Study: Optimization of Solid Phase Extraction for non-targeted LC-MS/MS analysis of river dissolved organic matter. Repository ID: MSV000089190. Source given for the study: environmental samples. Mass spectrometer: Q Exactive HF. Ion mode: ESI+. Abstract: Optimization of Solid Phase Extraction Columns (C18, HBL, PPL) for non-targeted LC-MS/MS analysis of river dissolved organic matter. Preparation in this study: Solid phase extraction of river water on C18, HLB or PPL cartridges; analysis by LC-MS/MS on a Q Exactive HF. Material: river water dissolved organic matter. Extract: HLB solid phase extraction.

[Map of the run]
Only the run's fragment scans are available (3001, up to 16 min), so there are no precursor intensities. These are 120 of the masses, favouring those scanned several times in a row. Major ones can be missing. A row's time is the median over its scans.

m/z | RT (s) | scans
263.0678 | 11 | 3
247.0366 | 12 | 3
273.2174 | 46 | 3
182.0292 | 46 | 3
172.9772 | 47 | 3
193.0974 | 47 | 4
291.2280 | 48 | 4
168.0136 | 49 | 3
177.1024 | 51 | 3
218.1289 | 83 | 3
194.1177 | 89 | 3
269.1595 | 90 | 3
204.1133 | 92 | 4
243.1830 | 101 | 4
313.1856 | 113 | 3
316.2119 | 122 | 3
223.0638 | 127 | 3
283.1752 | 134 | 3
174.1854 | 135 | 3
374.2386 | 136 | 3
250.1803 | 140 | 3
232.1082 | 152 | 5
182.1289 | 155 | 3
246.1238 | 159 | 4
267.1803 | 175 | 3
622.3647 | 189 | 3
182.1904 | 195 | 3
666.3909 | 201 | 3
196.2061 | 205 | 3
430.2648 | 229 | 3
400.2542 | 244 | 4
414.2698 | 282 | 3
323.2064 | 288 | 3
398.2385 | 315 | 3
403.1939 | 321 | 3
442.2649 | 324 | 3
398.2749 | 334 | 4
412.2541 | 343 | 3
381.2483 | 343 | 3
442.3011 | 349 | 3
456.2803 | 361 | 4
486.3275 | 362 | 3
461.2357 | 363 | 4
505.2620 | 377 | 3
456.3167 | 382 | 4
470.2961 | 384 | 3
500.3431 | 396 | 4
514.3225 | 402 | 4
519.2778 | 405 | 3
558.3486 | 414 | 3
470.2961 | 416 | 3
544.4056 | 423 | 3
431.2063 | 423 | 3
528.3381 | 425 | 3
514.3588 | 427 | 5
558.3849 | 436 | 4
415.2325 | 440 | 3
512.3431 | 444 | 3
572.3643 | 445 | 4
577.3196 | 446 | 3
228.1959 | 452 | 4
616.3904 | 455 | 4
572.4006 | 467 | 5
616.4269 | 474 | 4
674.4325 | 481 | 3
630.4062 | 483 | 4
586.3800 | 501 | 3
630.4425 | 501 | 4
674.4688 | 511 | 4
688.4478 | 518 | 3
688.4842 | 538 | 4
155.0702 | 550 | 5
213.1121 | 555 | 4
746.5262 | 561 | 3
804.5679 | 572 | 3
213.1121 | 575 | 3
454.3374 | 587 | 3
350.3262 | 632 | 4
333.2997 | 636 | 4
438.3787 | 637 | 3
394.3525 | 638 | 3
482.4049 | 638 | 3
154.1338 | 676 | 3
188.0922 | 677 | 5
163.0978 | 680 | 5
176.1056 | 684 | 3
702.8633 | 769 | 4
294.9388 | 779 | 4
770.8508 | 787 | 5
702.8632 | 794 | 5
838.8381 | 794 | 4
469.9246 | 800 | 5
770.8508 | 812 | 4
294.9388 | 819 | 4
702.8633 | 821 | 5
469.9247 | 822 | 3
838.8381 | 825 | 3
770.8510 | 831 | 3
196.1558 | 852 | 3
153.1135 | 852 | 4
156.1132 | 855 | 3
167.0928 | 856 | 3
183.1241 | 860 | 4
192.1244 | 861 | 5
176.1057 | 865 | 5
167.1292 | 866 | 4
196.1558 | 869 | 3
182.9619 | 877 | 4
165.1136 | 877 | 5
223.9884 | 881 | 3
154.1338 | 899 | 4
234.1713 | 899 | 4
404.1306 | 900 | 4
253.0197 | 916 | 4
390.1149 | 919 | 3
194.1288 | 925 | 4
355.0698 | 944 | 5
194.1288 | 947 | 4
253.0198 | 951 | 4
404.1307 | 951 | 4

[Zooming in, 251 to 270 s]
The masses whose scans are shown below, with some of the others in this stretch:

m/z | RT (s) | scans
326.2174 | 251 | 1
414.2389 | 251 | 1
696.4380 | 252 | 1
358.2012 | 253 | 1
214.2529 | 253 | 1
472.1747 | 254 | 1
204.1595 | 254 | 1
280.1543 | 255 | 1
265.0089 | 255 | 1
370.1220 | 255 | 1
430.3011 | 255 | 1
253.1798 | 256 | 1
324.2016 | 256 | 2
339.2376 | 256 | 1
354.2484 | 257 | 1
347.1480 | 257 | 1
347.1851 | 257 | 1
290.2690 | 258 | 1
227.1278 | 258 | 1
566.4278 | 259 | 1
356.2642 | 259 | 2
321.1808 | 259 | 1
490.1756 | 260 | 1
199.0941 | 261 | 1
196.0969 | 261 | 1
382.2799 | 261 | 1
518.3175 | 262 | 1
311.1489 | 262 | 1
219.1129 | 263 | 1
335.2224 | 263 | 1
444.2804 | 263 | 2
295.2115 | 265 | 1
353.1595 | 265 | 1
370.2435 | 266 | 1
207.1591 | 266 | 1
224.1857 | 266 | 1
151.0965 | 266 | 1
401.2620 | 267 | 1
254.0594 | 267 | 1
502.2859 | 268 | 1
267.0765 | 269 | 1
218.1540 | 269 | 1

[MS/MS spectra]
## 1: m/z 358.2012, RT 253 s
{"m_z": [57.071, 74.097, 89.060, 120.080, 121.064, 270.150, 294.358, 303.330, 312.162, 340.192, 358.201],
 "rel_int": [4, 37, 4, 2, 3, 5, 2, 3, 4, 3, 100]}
Composition C21H28NO4+; not identified further.
Peak formulas, by exact mass: 358.201: precursor | 340.192: C21H26NO3+ loss of H2O | 270.150: C17H20NO2+ loss of C4H8O2 | 121.064: C8H9O+ | 74.097: C4H12N+ | 57.071: C4H9+

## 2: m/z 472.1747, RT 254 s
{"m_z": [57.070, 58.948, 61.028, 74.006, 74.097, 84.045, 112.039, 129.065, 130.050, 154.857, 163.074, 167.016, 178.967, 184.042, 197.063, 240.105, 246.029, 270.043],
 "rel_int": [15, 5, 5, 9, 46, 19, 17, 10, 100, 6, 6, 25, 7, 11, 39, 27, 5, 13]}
Ion formula probably C20H30N3O8S+.
Peak formulas, by exact mass: 270.043: C11H12NO5S+ | 240.105: C12H18NO2S+ | 197.063: C10H13O2S+ | 167.016: C8H7O2S+ | 130.050: C5H8NO3+ | 129.065: C5H9N2O2+ | 112.039: C5H6NO2+ | 84.045: C4H6NO+ | 74.097: C4H12N+ | 74.006: C2H4NS+ | 61.028: C2H5O2+ | 57.070: C4H9+

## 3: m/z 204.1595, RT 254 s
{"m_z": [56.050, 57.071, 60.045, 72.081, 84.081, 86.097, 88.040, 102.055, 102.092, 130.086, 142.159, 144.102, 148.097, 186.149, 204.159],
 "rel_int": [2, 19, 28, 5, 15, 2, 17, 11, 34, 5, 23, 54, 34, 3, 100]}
Composition C10H22NO3+; not identified further. Likely class: Carboxylic acids and derivatives.
Peak formulas, by exact mass: 204.159: precursor | 186.149: C10H20NO2+ loss of H2O | 148.097: C6H14NO3+ loss of C4H8 | 144.102: C7H14NO2+ loss of C3H8O | 142.159: C9H20N+ loss of CH2O3 | 130.086: C6H12NO2+ loss of C4H10O | 102.092: C5H12NO+ | 102.055: C4H8NO2+ | 88.040: C3H6NO2+ | 84.081: C5H10N+ | 72.081: C4H10N+ | 60.045: C2H6NO+ | 57.071: C4H9+ | 56.050: C3H6N+

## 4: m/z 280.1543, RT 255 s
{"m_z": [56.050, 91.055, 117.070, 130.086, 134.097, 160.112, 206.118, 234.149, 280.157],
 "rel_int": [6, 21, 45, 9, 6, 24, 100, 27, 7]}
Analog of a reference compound (O=C(O)C(CO)NCCCc1ccccc1); mass difference +56.0262, +C3H4O. (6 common, 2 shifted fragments) Formula C15H21NO4, [M+H]+. Treat the relationship as a lead only.
Peak formulas, by exact mass: 280.157: precursor | 234.149: C14H20NO2+ loss of CH2O2 | 206.118: C12H16NO2+ loss of C3H6O2 | 160.112: C11H14N+ | 130.086: C6H12NO2+ | 117.070: C9H9+ | 91.055: C7H7+ | 56.050: C3H6N+

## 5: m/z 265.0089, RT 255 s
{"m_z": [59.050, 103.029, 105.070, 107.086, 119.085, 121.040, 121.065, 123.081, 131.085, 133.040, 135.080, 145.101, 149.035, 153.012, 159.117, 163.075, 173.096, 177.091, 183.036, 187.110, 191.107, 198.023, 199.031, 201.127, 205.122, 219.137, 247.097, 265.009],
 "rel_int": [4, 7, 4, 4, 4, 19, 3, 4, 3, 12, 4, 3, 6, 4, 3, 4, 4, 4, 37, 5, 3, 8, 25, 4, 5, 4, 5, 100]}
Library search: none. Formula: undetermined. Fragments with one fitting formula: 59.050 C3H7O+.

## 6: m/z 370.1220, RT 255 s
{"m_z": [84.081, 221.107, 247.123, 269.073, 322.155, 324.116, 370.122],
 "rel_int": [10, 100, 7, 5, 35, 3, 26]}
Ion C19H20N3O3S+, likely [M+H]+ of C19H19N3O3S; structure open. Likely class: Benzothiazepines.
Chance of each structure for C19H19N3O3S [M+H]+: 22% O=C(O)CN1CCN(C2=Nc3ccccc3S(=O)c3ccccc32)CC1 (in silico) | 78% something else
Peak formulas, by exact mass: 370.122: precursor | 322.155: C19H20N3O2+ loss of OS | 247.123: C17H15N2+ | 221.107: C15H13N2+ | 84.081: C5H10N+

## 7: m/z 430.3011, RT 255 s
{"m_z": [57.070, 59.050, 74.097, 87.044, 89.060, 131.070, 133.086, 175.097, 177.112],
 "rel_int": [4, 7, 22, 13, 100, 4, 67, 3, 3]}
Composition C19H44NO9+; not identified further. Likely class: Organooxygen compounds.
Peak formulas, by exact mass: 133.086: C6H13O3+ | 131.070: C6H11O3+ | 89.060: C4H9O2+ | 87.044: C4H7O2+ | 59.050: C3H7O+

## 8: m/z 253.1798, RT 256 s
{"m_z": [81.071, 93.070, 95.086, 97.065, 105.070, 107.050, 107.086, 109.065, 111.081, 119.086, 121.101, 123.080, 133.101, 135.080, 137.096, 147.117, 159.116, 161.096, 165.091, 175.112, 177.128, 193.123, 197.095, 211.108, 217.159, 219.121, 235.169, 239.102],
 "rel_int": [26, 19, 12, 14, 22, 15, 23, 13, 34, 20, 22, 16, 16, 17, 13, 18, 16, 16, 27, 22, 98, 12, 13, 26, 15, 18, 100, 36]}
Ion C15H25O3+, likely [M+H]+ of C15H24O3; structure open.
Peak formulas, by exact mass: 235.169: C15H23O2+ loss of H2O | 217.159: C15H21O+ loss of 2 H2O | 193.123: C12H17O2+ loss of C3H8O | 177.128: C12H17O+ loss of C3H8O2 | 175.112: C12H15O+ | 165.091: C10H13O2+ loss of C5H12O | 159.116: C12H15+ | 147.117: C11H15+ | 137.096: C9H13O+ | 135.080: C9H11O+ | 133.101: C10H13+ | 123.080: C8H11O+ | 121.101: C9H13+ | 119.086: C9H11+ | 111.081: C7H11O+ | 109.065: C7H9O+ | 107.086: C8H11+ | 107.050: C7H7O+ | 105.070: C8H9+ | 97.065: C6H9O+ | 95.086: C7H11+ | 93.070: C7H9+ | 81.071: C6H9+

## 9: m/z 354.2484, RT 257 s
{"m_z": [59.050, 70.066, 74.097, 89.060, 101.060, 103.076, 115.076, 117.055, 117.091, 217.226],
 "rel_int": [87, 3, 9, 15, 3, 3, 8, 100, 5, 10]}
Ion C16H36NO7+, likely [M+NH4]+ of C16H32O7; structure open.
Chance of each structure for C16H32O7 [M+NH4]+: 18% COCCOCCOCCOCCOCCC(=O)OC(C)(C)C | 82% something else
Peak formulas, by exact mass: 117.091: C6H13O2+ | 117.055: C5H9O3+ | 115.076: C6H11O2+ | 89.060: C4H9O2+ | 59.050: C3H7O+

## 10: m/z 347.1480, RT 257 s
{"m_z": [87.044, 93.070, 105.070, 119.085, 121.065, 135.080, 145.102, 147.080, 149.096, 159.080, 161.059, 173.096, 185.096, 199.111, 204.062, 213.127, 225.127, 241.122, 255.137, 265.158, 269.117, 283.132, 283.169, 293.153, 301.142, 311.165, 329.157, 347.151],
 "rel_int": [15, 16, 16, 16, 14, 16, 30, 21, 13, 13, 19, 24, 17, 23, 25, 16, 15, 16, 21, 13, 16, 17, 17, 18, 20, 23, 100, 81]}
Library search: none. Formula: undetermined. Precursor loses CH2O2 to 301.142, CH2O2 + H2O to 283.132, C6H10O5 to 185.096. Fragments with one fitting formula: 173.096 C12H13O+, 149.096 C10H13O+, 147.080 C10H11O+, 135.080 C9H11O+, 121.065 C8H9O+, 119.085 C9H11+, 105.070 C8H9+, 93.070 C7H9+, 87.044 C4H7O2+.

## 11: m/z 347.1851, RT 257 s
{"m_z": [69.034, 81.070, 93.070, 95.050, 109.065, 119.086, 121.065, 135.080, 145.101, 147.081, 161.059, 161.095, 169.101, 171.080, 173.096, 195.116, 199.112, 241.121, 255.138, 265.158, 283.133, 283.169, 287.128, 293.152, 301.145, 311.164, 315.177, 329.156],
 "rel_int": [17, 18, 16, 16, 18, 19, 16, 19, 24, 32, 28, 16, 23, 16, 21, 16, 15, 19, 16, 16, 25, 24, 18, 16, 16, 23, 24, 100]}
Ion C20H27O5+, likely [M+H]+ of C20H26O5; structure open.
Chance of each structure for C20H26O5 [M+H]+: 15% Prednienic acid, CC12C=CC(=O)C=C1CCC1C2C(O)CC2(C)C1CCC2(O)C(=O)O | 85% something else
Peak formulas, by exact mass: 311.164: C20H23O3+ loss of 2 H2O | 301.145: C18H21O4+ loss of C2H6O | 287.128: C17H19O4+ loss of C3H8O | 283.169: C19H23O2+ loss of CH2O2 + H2O | 283.133: C18H19O3+ | 255.138: C17H19O2+ loss of C3H8O3 | 199.112: C14H15O+ | 195.116: C15H15+ | 173.096: C12H13O+ | 171.080: C12H11O+ | 169.101: C13H13+ | 161.095: C11H13O+ | 161.059: C10H9O2+ | 147.081: C10H11O+ | 145.101: C11H13+ | 135.080: C9H11O+ | 121.065: C8H9O+ | 119.086: C9H11+ | 109.065: C7H9O+ | 95.050: C6H7O+ | 93.070: C7H9+ | 81.070: C6H9+ | 69.034: C4H5O+

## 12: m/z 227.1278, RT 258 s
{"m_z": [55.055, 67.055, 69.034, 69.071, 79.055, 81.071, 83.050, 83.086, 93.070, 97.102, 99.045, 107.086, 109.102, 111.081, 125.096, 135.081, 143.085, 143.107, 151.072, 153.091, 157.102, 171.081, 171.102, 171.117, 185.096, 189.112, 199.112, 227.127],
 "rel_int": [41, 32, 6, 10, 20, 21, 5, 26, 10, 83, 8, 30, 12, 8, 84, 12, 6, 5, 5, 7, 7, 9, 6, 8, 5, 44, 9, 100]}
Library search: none. Tentative formulas, best first: C12H19O4+ 0.30. Precursor loses C6H10O4 to 81.071. Fragments with one fitting formula: 171.102 C9H15O3+, 153.091 C9H13O2+, 143.107 C8H15O2+, 135.081 C9H11O+, 125.096 C8H13O+, 111.081 C7H11O+, 109.102 C8H13+, 107.086 C8H11+, 97.102 C7H13+, 93.070 C7H9+, 83.050 C5H7O+.

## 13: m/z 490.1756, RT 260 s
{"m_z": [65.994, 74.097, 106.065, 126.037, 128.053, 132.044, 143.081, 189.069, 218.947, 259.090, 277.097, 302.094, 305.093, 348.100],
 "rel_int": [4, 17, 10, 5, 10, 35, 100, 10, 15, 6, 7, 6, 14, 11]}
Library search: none. Formula: undetermined. Fragments with one fitting formula: 143.081 C6H11N2O2+, 132.044 C8H6NO+, 106.065 C7H8N+, 74.097 C4H12N+.

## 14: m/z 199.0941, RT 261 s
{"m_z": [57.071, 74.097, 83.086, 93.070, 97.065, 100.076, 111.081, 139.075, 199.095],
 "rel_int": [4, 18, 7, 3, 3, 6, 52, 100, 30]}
Ion C8H16NaO4+, likely [M+Na]+ of C8H16O4; structure open. This ion alone may not settle the call.
Peak formulas, by exact mass: 199.095: precursor | 139.075: C8H11O2+ | 111.081: C7H11O+ | 83.086: C6H11+ | 57.071: C4H9+

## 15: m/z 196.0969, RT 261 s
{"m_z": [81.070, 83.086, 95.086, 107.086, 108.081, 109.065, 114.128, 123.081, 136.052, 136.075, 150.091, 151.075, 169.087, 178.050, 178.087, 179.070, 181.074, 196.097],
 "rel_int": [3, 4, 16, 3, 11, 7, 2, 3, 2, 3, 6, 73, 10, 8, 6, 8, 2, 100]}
Composition C10H14NO3+; not identified further.
Peak formulas, by exact mass: 196.097: precursor | 179.070: C10H11O3+ loss of NH3 | 178.087: C10H12NO2+ loss of H2O | 169.087: C9H13O3+ loss of HCN | 151.075: C9H11O2+ loss of CH3NO | 150.091: C9H12NO+ loss of CH2O2 | 109.065: C7H9O+ loss of C3H5NO2 | 108.081: C7H10N+ loss of C3H4O3 | 107.086: C8H11+ loss of C2H3NO3 | 95.086: C7H11+ | 83.086: C6H11+ | 81.070: C6H9+

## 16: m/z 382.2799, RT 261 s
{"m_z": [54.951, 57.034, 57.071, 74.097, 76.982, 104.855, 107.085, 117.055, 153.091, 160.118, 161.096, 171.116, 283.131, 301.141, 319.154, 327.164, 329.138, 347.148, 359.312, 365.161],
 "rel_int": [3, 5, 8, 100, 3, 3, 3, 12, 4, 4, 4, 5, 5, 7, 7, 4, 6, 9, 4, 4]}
Ion formula probably C18H40NO7+. This ion alone may not settle the call.
Peak formulas, by exact mass: 171.116: C13H15+ | 153.091: C9H13O2+ | 117.055: C5H9O3+ | 74.097: C4H12N+ | 57.071: C4H9+ | 57.034: C3H5O+

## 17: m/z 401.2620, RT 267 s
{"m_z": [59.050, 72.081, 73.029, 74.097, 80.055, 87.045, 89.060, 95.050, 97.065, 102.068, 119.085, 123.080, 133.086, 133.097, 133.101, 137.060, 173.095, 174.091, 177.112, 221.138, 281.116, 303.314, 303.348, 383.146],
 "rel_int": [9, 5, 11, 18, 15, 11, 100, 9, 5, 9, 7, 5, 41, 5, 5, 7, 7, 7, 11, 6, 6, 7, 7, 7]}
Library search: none. Formula: undetermined. Fragments with one fitting formula: 133.101 C10H13+, 133.097 C5H13N2O2+, 133.086 C6H13O3+, 97.065 C6H9O+, 95.050 C6H7O+, 89.060 C4H9O2+, 74.097 C4H12N+, 59.050 C3H7O+. Possible markers: 133.086 (polyethylene glycol unit), 89.060 (polyethylene glycol unit).

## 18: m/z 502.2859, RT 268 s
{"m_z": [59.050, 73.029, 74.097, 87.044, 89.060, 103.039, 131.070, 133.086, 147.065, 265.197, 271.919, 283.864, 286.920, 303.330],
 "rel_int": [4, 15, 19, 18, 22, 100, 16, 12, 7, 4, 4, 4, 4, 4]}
Ion formula probably C21H44NO12+. The call may need more than this one scan.
Peak formulas, by exact mass: 147.065: C6H11O4+ | 133.086: C6H13O3+ | 131.070: C6H11O3+ | 103.039: C4H7O3+ | 89.060: C4H9O2+ | 87.044: C4H7O2+ | 73.029: C3H5O2+ | 59.050: C3H7O+

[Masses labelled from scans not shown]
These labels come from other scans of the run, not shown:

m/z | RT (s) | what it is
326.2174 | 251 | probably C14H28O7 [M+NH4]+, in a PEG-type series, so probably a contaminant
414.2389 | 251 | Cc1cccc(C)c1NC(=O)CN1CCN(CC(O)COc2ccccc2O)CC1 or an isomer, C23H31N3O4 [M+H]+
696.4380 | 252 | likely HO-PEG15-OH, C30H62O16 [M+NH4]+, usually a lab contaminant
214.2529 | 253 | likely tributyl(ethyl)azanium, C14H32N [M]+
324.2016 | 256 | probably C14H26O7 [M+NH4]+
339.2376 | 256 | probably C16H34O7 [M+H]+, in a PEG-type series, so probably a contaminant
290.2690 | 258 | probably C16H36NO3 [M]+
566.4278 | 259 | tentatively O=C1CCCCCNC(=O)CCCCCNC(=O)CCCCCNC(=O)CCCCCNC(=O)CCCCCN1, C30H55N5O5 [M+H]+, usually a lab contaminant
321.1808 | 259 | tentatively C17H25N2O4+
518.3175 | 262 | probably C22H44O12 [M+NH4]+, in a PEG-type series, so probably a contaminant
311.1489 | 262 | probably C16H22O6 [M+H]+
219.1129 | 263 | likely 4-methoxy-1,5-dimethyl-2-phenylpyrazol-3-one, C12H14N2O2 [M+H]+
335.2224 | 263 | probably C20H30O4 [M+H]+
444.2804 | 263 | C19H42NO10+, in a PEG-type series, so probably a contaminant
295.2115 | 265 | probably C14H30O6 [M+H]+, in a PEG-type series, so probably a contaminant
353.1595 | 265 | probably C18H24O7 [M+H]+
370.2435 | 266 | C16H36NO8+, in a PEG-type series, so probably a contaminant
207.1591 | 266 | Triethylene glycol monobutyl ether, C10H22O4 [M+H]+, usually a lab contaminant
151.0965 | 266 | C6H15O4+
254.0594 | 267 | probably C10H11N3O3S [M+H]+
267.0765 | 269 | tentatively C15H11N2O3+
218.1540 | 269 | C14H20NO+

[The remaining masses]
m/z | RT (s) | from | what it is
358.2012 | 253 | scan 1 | C21H28NO4+
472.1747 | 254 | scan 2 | tentatively C20H30N3O8S+
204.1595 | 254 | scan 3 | C10H22NO3+
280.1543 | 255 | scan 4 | probably C15H21NO4 [M+H]+
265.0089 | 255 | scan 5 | unassigned
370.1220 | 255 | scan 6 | probably C19H19N3O3S [M+H]+
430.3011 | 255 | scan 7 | C19H44NO9+
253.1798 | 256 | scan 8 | probably C15H24O3 [M+H]+
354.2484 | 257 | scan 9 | probably C16H32O7 [M+NH4]+
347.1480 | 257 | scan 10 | unassigned
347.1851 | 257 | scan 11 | probably C20H26O5 [M+H]+
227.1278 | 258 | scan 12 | unassigned
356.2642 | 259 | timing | probably [M+NH4]+ of the molecule that gives 339.2376 (C16H34O7), in a PEG-type series, so probably a contaminant
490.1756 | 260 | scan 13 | unassigned
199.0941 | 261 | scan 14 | probably C8H16O4 [M+Na]+
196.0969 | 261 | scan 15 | C10H14NO3+
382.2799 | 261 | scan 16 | tentatively C18H40NO7+
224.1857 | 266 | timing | probably [M+NH4]+ of the molecule that gives 207.1591 (Triethylene glycol monobutyl ether), usually a lab contaminant
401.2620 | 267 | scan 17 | unassigned
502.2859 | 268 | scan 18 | tentatively C21H44NO12+

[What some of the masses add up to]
- At 256 s, 2 masses probably come from one molecule, C16H34O7, in a PEG-type series, so probably a contaminant: 339.2376 [M+H]+ and 356.2642 [M+NH4]+.
- At 266 s, 2 masses probably come from one molecule, Triethylene glycol monobutyl ether (C10H22O4), usually a lab contaminant: 207.1591 [M+H]+ and 224.1857 [M+NH4]+.